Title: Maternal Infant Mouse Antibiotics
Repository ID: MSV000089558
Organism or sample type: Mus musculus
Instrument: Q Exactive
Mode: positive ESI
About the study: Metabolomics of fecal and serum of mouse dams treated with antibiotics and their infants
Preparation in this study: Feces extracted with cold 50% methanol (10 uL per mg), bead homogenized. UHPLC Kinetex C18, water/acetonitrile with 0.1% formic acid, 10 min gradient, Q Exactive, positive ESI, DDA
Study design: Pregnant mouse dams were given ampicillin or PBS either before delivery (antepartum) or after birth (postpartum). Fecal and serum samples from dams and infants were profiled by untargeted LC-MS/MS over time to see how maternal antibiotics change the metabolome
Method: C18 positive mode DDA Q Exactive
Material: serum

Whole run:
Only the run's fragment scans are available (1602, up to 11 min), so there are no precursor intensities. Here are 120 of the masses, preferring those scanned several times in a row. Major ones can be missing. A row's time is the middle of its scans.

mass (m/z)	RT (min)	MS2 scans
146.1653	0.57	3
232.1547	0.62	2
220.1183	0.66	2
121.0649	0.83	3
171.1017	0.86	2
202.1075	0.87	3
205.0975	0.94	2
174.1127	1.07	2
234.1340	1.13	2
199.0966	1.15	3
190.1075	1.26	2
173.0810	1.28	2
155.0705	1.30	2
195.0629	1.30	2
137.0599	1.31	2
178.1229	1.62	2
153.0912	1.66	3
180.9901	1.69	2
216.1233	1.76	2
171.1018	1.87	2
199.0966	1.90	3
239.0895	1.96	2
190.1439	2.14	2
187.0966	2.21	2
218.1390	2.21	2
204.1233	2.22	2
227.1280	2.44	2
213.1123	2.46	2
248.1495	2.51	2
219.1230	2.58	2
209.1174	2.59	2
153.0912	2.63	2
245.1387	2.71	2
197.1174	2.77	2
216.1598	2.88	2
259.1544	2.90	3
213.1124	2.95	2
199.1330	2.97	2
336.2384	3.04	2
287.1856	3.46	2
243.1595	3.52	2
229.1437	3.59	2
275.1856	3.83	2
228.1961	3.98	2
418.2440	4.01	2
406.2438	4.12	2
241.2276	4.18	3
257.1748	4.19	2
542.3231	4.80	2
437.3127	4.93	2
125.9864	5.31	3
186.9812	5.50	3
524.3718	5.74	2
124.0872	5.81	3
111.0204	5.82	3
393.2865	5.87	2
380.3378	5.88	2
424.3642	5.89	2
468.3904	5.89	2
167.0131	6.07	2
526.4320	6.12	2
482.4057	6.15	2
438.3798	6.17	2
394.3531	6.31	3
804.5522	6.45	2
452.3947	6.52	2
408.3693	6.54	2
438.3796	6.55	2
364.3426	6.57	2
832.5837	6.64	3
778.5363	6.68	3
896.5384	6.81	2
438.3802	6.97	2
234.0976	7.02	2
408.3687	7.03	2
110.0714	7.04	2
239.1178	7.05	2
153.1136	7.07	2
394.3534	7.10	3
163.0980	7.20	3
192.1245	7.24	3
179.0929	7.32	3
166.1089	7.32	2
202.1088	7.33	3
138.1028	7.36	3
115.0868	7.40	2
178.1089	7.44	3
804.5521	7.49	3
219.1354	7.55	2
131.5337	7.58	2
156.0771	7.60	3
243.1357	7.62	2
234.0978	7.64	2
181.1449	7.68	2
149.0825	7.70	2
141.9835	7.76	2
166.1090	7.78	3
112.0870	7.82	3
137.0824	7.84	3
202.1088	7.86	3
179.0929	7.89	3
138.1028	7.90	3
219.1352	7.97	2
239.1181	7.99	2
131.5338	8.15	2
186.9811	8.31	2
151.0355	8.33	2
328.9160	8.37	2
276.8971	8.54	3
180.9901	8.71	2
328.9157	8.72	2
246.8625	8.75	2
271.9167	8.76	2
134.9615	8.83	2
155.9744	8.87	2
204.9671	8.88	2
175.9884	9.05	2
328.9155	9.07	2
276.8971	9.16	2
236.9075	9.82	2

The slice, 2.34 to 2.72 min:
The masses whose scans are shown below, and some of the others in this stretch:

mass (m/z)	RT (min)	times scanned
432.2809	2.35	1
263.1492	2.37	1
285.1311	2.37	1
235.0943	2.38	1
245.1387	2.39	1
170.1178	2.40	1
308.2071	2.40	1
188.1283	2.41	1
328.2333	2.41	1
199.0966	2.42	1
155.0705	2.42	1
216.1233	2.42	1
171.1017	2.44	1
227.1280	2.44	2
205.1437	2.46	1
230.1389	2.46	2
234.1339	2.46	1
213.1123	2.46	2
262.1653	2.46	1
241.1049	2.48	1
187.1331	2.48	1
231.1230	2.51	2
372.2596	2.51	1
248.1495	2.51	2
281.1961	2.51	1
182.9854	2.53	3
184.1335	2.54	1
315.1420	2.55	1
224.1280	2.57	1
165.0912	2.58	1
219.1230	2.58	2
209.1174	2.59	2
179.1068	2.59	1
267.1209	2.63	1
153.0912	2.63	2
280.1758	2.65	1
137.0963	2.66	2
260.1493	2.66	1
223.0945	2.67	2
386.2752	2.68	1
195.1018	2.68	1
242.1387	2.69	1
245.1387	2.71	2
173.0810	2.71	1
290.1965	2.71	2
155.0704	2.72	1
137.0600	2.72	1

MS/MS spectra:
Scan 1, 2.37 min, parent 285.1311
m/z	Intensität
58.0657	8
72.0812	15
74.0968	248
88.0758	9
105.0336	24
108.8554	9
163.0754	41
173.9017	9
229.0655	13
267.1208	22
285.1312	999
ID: Ion formula C12H22NaO6+; adduct and structure open. This ion alone may not settle the call.

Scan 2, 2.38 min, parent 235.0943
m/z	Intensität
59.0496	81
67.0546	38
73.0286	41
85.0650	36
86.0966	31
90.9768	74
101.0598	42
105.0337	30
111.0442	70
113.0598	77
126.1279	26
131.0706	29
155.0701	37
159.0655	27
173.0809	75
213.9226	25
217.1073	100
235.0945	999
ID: Small ions: 159.0655 C7H11O4+, 155.0701 C8H11O3+, 131.0706 C6H11O3+, 113.0598 C6H9O2+, 111.0442 C6H7O2+, 101.0598 C5H9O2+, 86.0966 C5H12N+, 85.0650 C5H9O+, 73.0286 C3H5O2+, 67.0546 C5H7+, 59.0496 C3H7O+.

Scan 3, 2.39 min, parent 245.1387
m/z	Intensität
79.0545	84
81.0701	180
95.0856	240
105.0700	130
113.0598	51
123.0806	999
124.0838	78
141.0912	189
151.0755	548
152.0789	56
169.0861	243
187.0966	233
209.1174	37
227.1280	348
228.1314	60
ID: Ion C12H21O5+, likely [M+H]+ of C12H20O5; structure open.
Peak formulas, by exact mass: 79.0545 C6H7+ | 81.0701 C6H9+ | 95.0856 C7H11+ | 105.0700 C8H9+ | 113.0598 C6H9O2+ | 123.0806 C8H11O+ | 141.0912 C8H13O2+ | 151.0755 C9H11O2+ | 169.0861 C9H13O3+ | 187.0966 C9H15O4+ | 227.1280 C12H19O4+

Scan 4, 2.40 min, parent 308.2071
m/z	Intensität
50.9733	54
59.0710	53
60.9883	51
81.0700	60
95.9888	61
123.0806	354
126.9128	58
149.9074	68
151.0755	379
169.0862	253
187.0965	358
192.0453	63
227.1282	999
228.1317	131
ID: Ion C14H30NO6+, likely [M+NH4]+ of C14H26O6; structure open.
Peak formulas, by exact mass: 81.0700 C6H9+ | 123.0806 C8H11O+ | 151.0755 C9H11O2+ | 169.0862 C9H13O3+ | 227.1282 C12H19O4+

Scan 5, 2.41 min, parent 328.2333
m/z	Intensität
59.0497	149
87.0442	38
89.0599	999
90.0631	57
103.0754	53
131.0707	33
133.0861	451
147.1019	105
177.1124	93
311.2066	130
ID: Tentatively COCCOCCOCCOCCOCCOCCOC (C14H30O7, [M+NH4]+). Class: Organooxygen compounds.
Structure candidates for C14H30O7 [M+NH4]+, most likely first: 60% COCCOCCOCCOCCOCCOCCOC | 40% none of these
Peak formulas, by exact mass: 59.0497 C3H7O+ | 89.0599 C4H9O2+ | 103.0754 C5H11O2+ | 133.0861 C6H13O3+ | 147.1019 C7H15O3+ | 177.1124 C8H17O4+ | 311.2066 C14H31O7+

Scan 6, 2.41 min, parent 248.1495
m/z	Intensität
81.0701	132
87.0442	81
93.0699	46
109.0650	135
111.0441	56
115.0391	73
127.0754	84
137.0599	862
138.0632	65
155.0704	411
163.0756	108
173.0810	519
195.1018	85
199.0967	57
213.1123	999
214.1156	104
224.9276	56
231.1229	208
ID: Ion C11H22NO5+, likely [M+NH4]+ of C11H18O5; structure open.
Peak formulas, by exact mass: 81.0701 C6H9+ | 87.0442 C4H7O2+ | 93.0699 C7H9+ | 109.0650 C7H9O+ | 111.0441 C6H7O2+ | 115.0391 C5H7O3+ | 127.0754 C7H11O2+ | 137.0599 C8H9O2+ | 155.0704 C8H11O3+ | 163.0756 C10H11O2+ | 173.0810 C8H13O4+ | 195.1018 C11H15O3+ | 199.0967 C10H15O4+ | 213.1123 C11H17O4+ | 231.1229 C11H19O5+

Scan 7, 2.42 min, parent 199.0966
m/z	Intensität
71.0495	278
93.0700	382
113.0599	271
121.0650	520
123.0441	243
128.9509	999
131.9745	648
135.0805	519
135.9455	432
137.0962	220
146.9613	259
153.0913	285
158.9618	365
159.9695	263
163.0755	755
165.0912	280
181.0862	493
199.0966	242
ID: Ion C10H15O4+, likely [M+H]+ of C10H14O4; structure open.
Peak formulas, by exact mass: 71.0495 C4H7O+ | 93.0700 C7H9+ | 113.0599 C6H9O2+ | 121.0650 C8H9O+ | 123.0441 C7H7O2+ | 135.0805 C9H11O+ | 137.0962 C9H13O+ | 153.0913 C9H13O2+ | 163.0755 C10H11O2+ | 181.0862 C10H13O3+ | 199.0966 C10H15O4+ precursor

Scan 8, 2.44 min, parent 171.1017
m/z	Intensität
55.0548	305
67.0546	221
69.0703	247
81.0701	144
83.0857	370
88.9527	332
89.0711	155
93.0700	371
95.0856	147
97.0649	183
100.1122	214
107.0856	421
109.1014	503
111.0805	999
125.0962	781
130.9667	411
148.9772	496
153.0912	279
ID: Ion formula C9H15O3+; adduct and structure open.
Peak formulas, by exact mass: 55.0548 C4H7+ | 67.0546 C5H7+ | 69.0703 C5H9+ | 81.0701 C6H9+ | 83.0857 C6H11+ | 93.0700 C7H9+ | 95.0856 C7H11+ | 97.0649 C6H9O+ | 107.0856 C8H11+ | 109.1014 C8H13+ | 111.0805 C7H11O+ | 125.0962 C8H13O+ | 153.0912 C9H13O2+

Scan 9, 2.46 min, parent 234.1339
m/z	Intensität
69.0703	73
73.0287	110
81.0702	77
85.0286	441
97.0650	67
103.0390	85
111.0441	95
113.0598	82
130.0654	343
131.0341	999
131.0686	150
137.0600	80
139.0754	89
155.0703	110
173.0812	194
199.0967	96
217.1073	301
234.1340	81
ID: Ion formula C10H20NO5+; adduct and structure open.
Peak formulas, by exact mass: 69.0703 C5H9+ | 73.0287 C3H5O2+ | 81.0702 C6H9+ | 85.0286 C4H5O2+ | 97.0650 C6H9O+ | 103.0390 C4H7O3+ | 111.0441 C6H7O2+ | 113.0598 C6H9O2+ | 131.0341 C5H7O4+ | 137.0600 C8H9O2+ | 139.0754 C8H11O2+ | 155.0703 C8H11O3+ | 173.0812 C8H13O4+ | 199.0967 C10H15O4+ | 217.1073 C10H17O5+ | 234.1340 C10H20NO5+ precursor

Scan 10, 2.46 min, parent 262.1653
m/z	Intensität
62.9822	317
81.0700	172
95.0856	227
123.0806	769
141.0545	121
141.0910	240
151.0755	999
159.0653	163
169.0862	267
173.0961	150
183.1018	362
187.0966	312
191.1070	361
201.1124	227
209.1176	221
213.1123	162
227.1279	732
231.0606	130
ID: Elutes with scan 3, and together they fit one molecule, C12H20O5, as [M+H]+ there and [M+NH4]+ here. So this ion is probably C12H24NO5+.
Peak formulas, by exact mass: 81.0700 C6H9+ | 95.0856 C7H11+ | 123.0806 C8H11O+ | 141.0545 C7H9O3+ | 141.0910 C8H13O2+ | 151.0755 C9H11O2+ | 159.0653 C7H11O4+ | 169.0862 C9H13O3+ | 173.0961 C12H13O+ | 183.1018 C10H15O3+ | 187.0966 C9H15O4+ | 191.1070 C12H15O2+ | 201.1124 C10H17O4+ | 209.1176 C12H17O3+ | 213.1123 C11H17O4+ | 227.1279 C12H19O4+

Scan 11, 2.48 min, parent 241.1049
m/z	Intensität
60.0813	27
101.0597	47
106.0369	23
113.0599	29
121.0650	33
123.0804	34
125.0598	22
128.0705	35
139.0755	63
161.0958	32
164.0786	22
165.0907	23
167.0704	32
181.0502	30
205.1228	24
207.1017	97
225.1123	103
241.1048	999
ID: Small ions: 113.0599 C6H9O2+, 101.0597 C5H9O2+, 60.0813 C3H10N+.

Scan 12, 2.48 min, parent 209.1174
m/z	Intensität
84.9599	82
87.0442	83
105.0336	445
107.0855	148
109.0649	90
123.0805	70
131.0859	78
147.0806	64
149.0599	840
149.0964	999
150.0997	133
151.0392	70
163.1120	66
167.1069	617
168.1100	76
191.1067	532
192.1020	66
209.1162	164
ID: Ion formula C12H17O3+; adduct and structure open.
Peak formulas, by exact mass: 87.0442 C4H7O2+ | 105.0336 C7H5O+ | 107.0855 C8H11+ | 109.0649 C7H9O+ | 123.0805 C8H11O+ | 131.0859 C10H11+ | 147.0806 C10H11O+ | 149.0599 C9H9O2+ | 149.0964 C10H13O+ | 151.0392 C8H7O3+ | 163.1120 C11H15O+ | 167.1069 C10H15O2+ | 191.1067 C12H15O2+ | 209.1162 C12H17O3+ precursor

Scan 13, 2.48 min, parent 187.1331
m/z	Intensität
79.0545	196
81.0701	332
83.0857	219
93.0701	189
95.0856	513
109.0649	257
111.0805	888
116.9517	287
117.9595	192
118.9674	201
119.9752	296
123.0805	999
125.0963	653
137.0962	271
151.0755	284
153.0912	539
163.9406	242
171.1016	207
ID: Ion C10H19O3+, likely [M+H]+ of C10H18O3; structure open.
Peak formulas, by exact mass: 79.0545 C6H7+ | 81.0701 C6H9+ | 83.0857 C6H11+ | 93.0701 C7H9+ | 95.0856 C7H11+ | 109.0649 C7H9O+ | 111.0805 C7H11O+ | 123.0805 C8H11O+ | 125.0963 C8H13O+ | 137.0962 C9H13O+ | 153.0912 C9H13O2+ | 171.1016 C9H15O3+

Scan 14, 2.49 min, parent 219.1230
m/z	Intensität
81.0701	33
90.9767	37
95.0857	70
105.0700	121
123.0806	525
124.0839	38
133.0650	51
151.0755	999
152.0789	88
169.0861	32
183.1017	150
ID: Ion C10H19O5+, likely [M+H]+ of C10H18O5; structure open. Class: Hydroxy acids and derivatives.
Peak formulas, by exact mass: 95.0857 C7H11+ | 105.0700 C8H9+ | 123.0806 C8H11O+ | 133.0650 C9H9O+ | 151.0755 C9H11O2+ | 183.1017 C10H15O3+

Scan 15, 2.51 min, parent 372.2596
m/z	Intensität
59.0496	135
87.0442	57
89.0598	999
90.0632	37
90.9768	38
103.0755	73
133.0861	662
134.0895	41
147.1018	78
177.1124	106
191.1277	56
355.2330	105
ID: Ion C16H38NO8+, likely [M+NH4]+ of C16H34O8; structure open. Class: Organooxygen compounds.
Structure candidates for C16H34O8 [M+NH4]+, most likely first: 8% COCCOCCOCCOCCOCCOCCOCCOC | 6% CC(O)COC(C)COCCOCCOCCOCCOCCO (in silico) | 4% OCCCOCCOCCOCCOCCOCCOCCCO | 82% none of these
Peak formulas, by exact mass: 59.0496 C3H7O+ | 87.0442 C4H7O2+ | 89.0598 C4H9O2+ | 103.0755 C5H11O2+ | 133.0861 C6H13O3+ | 147.1018 C7H15O3+ | 177.1124 C8H17O4+ | 191.1277 C9H19O4+ | 355.2330 C16H35O8+

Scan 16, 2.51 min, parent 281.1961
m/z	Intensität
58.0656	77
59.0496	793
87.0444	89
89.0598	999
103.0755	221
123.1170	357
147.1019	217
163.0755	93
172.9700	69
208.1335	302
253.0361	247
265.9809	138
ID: Ion C13H29O6+, likely [M+H]+ of C13H28O6; structure open. Class: Organooxygen compounds.
Peak formulas, by exact mass: 59.0496 C3H7O+ | 87.0444 C4H7O2+ | 89.0598 C4H9O2+ | 103.0755 C5H11O2+ | 123.1170 C9H15+ | 147.1019 C7H15O3+

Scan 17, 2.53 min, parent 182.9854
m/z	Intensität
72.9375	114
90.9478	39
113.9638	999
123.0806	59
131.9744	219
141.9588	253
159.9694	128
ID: Reads as inorganic or metal-containing ion.

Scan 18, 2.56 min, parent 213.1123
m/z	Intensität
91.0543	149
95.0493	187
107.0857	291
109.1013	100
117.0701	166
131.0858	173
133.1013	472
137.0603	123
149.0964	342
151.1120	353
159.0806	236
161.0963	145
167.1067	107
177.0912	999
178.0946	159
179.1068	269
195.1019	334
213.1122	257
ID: Ion formula C11H17O4+; adduct and structure open.
Peak formulas, by exact mass: 91.0543 C7H7+ | 95.0493 C6H7O+ | 107.0857 C8H11+ | 109.1013 C8H13+ | 117.0701 C9H9+ | 131.0858 C10H11+ | 133.1013 C10H13+ | 137.0603 C8H9O2+ | 149.0964 C10H13O+ | 151.1120 C10H15O+ | 159.0806 C11H11O+ | 167.1067 C10H15O2+ | 177.0912 C11H13O2+ | 195.1019 C11H15O3+ | 213.1122 C11H17O4+ precursor

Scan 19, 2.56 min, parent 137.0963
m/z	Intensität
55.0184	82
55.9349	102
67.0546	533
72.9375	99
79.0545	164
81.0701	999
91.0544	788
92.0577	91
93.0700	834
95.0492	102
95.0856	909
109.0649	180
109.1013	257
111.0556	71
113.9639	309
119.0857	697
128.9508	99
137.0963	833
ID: Ion formula C9H13O+; adduct and structure open.
Peak formulas, by exact mass: 55.0184 C3H3O+ | 67.0546 C5H7+ | 79.0545 C6H7+ | 81.0701 C6H9+ | 91.0544 C7H7+ | 93.0700 C7H9+ | 95.0492 C6H7O+ | 95.0856 C7H11+ | 109.0649 C7H9O+ | 109.1013 C8H13+ | 119.0857 C9H11+ | 137.0963 C9H13O+ precursor

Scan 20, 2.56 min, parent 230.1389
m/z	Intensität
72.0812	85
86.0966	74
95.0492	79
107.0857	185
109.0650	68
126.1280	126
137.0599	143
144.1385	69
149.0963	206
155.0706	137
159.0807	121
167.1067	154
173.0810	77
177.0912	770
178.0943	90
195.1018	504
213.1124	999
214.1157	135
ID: Ion formula C11H20NO4+; adduct and structure open.
Peak formulas, by exact mass: 95.0492 C6H7O+ | 107.0857 C8H11+ | 109.0650 C7H9O+ | 137.0599 C8H9O2+ | 149.0963 C10H13O+ | 155.0706 C8H11O3+ | 159.0807 C11H11O+ | 167.1067 C10H15O2+ | 173.0810 C8H13O4+ | 177.0912 C11H13O2+ | 195.1018 C11H15O3+ | 213.1124 C11H17O4+

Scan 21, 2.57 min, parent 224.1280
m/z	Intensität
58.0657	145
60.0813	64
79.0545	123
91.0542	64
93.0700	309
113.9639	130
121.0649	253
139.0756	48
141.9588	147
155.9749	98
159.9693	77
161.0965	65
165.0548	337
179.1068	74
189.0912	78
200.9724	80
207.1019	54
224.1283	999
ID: Ion formula C12H18NO3+; adduct and structure open.
Peak formulas, by exact mass: 58.0657 C3H8N+ | 60.0813 C3H10N+ | 79.0545 C6H7+ | 91.0542 C7H7+ | 93.0700 C7H9+ | 121.0649 C8H9O+ | 139.0756 C8H11O2+ | 161.0965 C11H13O+ | 165.0548 C9H9O3+ | 179.1068 C11H15O2+ | 189.0912 C12H13O2+ | 207.1019 C12H15O3+ | 224.1283 C12H18NO3+ precursor

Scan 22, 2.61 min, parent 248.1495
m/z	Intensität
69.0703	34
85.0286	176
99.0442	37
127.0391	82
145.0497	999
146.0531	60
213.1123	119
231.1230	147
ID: Ion C11H22NO5+, likely [M+NH4]+ of C11H18O5; structure open.
Structure candidates for C11H18O5 [M+NH4]+, most likely first: 16% 3-(2-tert-butyl-6-oxo-1,3-dioxan-4-yl)propanoic acid, CC(C)(C)C1OC(=O)CC(CCC(=O)O)O1 | 84% none of these
Peak formulas, by exact mass: 85.0286 C4H5O2+ | 127.0391 C6H7O3+ | 145.0497 C6H9O4+ | 213.1123 C11H17O4+ | 231.1230 C11H19O5+

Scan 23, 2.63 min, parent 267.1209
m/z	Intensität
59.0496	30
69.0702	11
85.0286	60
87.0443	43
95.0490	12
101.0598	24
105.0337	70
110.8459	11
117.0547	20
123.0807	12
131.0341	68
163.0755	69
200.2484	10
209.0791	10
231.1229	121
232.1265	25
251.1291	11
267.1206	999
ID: Ion formula C12H20NaO5+; adduct and structure open. This ion alone may not settle the call.
Peak formulas, by exact mass: 59.0496 C3H7O+ | 69.0702 C5H9+ | 85.0286 C4H5O2+ | 87.0443 C4H7O2+ | 95.0490 C6H7O+ | 101.0598 C5H9O2+ | 105.0337 C7H5O+ | 117.0547 C5H9O3+ | 123.0807 C8H11O+ | 131.0341 C5H7O4+ | 163.0755 C10H11O2+ | 209.0791 C9H14NaO4+ | 231.1229 C11H19O5+ | 267.1206 C12H20NaO5+ precursor

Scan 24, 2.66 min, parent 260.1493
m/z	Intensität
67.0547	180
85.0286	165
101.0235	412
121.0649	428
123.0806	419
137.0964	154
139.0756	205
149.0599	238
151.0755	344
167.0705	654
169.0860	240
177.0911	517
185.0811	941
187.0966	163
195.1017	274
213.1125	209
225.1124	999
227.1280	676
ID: Tentative composition C12H22NO5+.
Peak formulas, by exact mass: 67.0547 C5H7+ | 85.0286 C4H5O2+ | 101.0235 C4H5O3+ | 121.0649 C8H9O+ | 123.0806 C8H11O+ | 137.0964 C9H13O+ | 139.0756 C8H11O2+ | 149.0599 C9H9O2+ | 151.0755 C9H11O2+ | 167.0705 C9H11O3+ | 169.0860 C9H13O3+ | 177.0911 C11H13O2+ | 185.0811 C9H13O4+ | 187.0966 C9H15O4+ | 195.1017 C11H15O3+ | 213.1125 C11H17O4+ | 225.1124 C12H17O4+

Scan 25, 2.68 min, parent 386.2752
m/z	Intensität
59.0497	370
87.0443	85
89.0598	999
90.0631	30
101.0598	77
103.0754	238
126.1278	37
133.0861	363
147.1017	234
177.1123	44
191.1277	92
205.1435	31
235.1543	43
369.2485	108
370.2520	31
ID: Ion C17H40NO8+, likely [M+NH4]+ of C17H36O8; structure open. Class: Organooxygen compounds.
Peak formulas, by exact mass: 59.0497 C3H7O+ | 87.0443 C4H7O2+ | 89.0598 C4H9O2+ | 101.0598 C5H9O2+ | 103.0754 C5H11O2+ | 133.0861 C6H13O3+ | 147.1017 C7H15O3+ | 177.1123 C8H17O4+ | 191.1277 C9H19O4+ | 369.2485 C17H37O8+

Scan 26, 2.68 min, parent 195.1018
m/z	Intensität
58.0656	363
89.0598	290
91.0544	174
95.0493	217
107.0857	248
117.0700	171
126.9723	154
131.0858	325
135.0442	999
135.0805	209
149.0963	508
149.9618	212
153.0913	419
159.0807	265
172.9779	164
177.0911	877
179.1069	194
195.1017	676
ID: Ion formula C11H15O3+; adduct and structure open.
Peak formulas, by exact mass: 91.0544 C7H7+ | 95.0493 C6H7O+ | 107.0857 C8H11+ | 117.0700 C9H9+ | 131.0858 C10H11+ | 135.0442 C8H7O2+ | 135.0805 C9H11O+ | 149.0963 C10H13O+ | 153.0913 C9H13O2+ | 159.0807 C11H11O+ | 177.0911 C11H13O2+ | 195.1017 C11H15O3+ precursor

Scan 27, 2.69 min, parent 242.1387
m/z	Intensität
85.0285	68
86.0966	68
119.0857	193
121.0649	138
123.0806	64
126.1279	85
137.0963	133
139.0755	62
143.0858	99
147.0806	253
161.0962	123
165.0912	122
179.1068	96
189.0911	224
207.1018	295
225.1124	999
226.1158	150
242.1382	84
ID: Ion formula C12H20NO4+; adduct and structure open.
Peak formulas, by exact mass: 85.0285 C4H5O2+ | 119.0857 C9H11+ | 121.0649 C8H9O+ | 123.0806 C8H11O+ | 137.0963 C9H13O+ | 139.0755 C8H11O2+ | 143.0858 C11H11+ | 147.0806 C10H11O+ | 161.0962 C11H13O+ | 165.0912 C10H13O2+ | 179.1068 C11H15O2+ | 189.0911 C12H13O2+ | 207.1018 C12H15O3+ | 225.1124 C12H17O4+ | 242.1382 C12H20NO4+ precursor

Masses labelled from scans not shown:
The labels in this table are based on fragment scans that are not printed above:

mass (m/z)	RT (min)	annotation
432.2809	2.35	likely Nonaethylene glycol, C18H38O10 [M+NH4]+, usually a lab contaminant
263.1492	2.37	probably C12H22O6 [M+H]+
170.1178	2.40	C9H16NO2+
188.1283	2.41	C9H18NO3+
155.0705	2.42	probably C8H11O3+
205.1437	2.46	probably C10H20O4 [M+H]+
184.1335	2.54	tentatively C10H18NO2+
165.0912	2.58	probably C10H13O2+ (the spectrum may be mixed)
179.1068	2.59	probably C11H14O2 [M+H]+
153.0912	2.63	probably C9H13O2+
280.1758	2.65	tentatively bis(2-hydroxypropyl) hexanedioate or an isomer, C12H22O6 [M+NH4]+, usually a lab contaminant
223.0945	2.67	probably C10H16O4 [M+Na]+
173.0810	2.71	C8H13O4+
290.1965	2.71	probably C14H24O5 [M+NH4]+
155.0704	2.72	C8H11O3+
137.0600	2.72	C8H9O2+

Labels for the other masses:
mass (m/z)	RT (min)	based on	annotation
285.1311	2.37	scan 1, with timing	probably [M+Na]+ of the molecule that gives 263.1492 (C12H22O6)
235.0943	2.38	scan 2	not assigned
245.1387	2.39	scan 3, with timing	probably [M+H]+ of the molecule that gives 262.1653 (C12H20O5)
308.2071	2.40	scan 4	probably C14H26O6 [M+NH4]+
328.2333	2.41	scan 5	tentatively COCCOCCOCCOCCOCCOCCOC, C14H30O7 [M+NH4]+, usually a lab contaminant
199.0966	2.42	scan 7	probably C10H14O4 [M+H]+
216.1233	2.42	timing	probably [M+NH4]+ of the molecule that gives 199.0966 (C10H14O4)
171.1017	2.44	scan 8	C9H15O3+
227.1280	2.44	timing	probably [M+H-H2O]+ of the molecule that gives 262.1653 (C12H20O5)
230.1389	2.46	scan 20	C11H20NO4+
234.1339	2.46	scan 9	C10H20NO5+
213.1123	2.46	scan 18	C11H17O4+
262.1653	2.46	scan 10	probably C12H20O5 [M+NH4]+
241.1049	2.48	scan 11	not assigned
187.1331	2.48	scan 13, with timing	probably [M+H-H2O]+ of the molecule that gives 205.1437 (C10H20O4)
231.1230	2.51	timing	probably [M+H]+ of the molecule that gives 248.1495 (C11H18O5)
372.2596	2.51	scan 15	probably C16H34O8 [M+NH4]+
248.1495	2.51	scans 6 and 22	probably C11H18O5 [M+NH4]+
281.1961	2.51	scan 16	probably C13H28O6 [M+H]+
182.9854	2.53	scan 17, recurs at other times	probably an inorganic or metal-containing ion (perhaps background, or a peak's tail)
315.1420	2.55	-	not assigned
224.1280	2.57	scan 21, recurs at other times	C12H18NO3+ (perhaps background, or a peak's tail)
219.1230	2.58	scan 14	probably C10H18O5 [M+H]+
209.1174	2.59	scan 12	C12H17O3+
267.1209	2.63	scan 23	probably C12H20NaO5+
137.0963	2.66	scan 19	C9H13O+
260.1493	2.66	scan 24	tentatively C12H22NO5+
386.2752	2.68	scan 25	probably C17H36O8 [M+NH4]+
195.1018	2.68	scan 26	C11H15O3+
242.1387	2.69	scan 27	C12H20NO4+
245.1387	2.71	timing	probably [M+H-H2O]+ of the molecule that gives 280.1758 (tentatively bis(2-hydroxypropyl) hexanedioate or an isomer), usually a lab contaminant

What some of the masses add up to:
- At 2.37 min, 2 masses probably come from one molecule, C12H22O6: 263.1492 [M+H]+ and 285.1311 [M+Na]+.
- At 2.42 min, 2 masses probably come from one molecule, C10H14O4: 199.0966 [M+H]+ and 216.1233 [M+NH4]+.
- At 2.46 min, 2 masses probably come from one molecule, C10H20O4: 205.1437 [M+H]+ and 187.1331 [M+H-H2O]+.
- At 2.46 min, 3 masses probably come from one molecule, C12H20O5: 262.1653 [M+NH4]+, 245.1387 [M+H]+ and 227.1280 [M+H-H2O]+.
- At 2.51 min, 2 masses probably come from one molecule, C11H18O5: 248.1495 [M+NH4]+ and 231.1230 [M+H]+.
- At 2.65 min, 2 masses probably come from one molecule, tentatively bis(2-hydroxypropyl) hexanedioate or an isomer (C12H22O6), usually a lab contaminant: 280.1758 [M+NH4]+ and 245.1387 [M+H-H2O]+.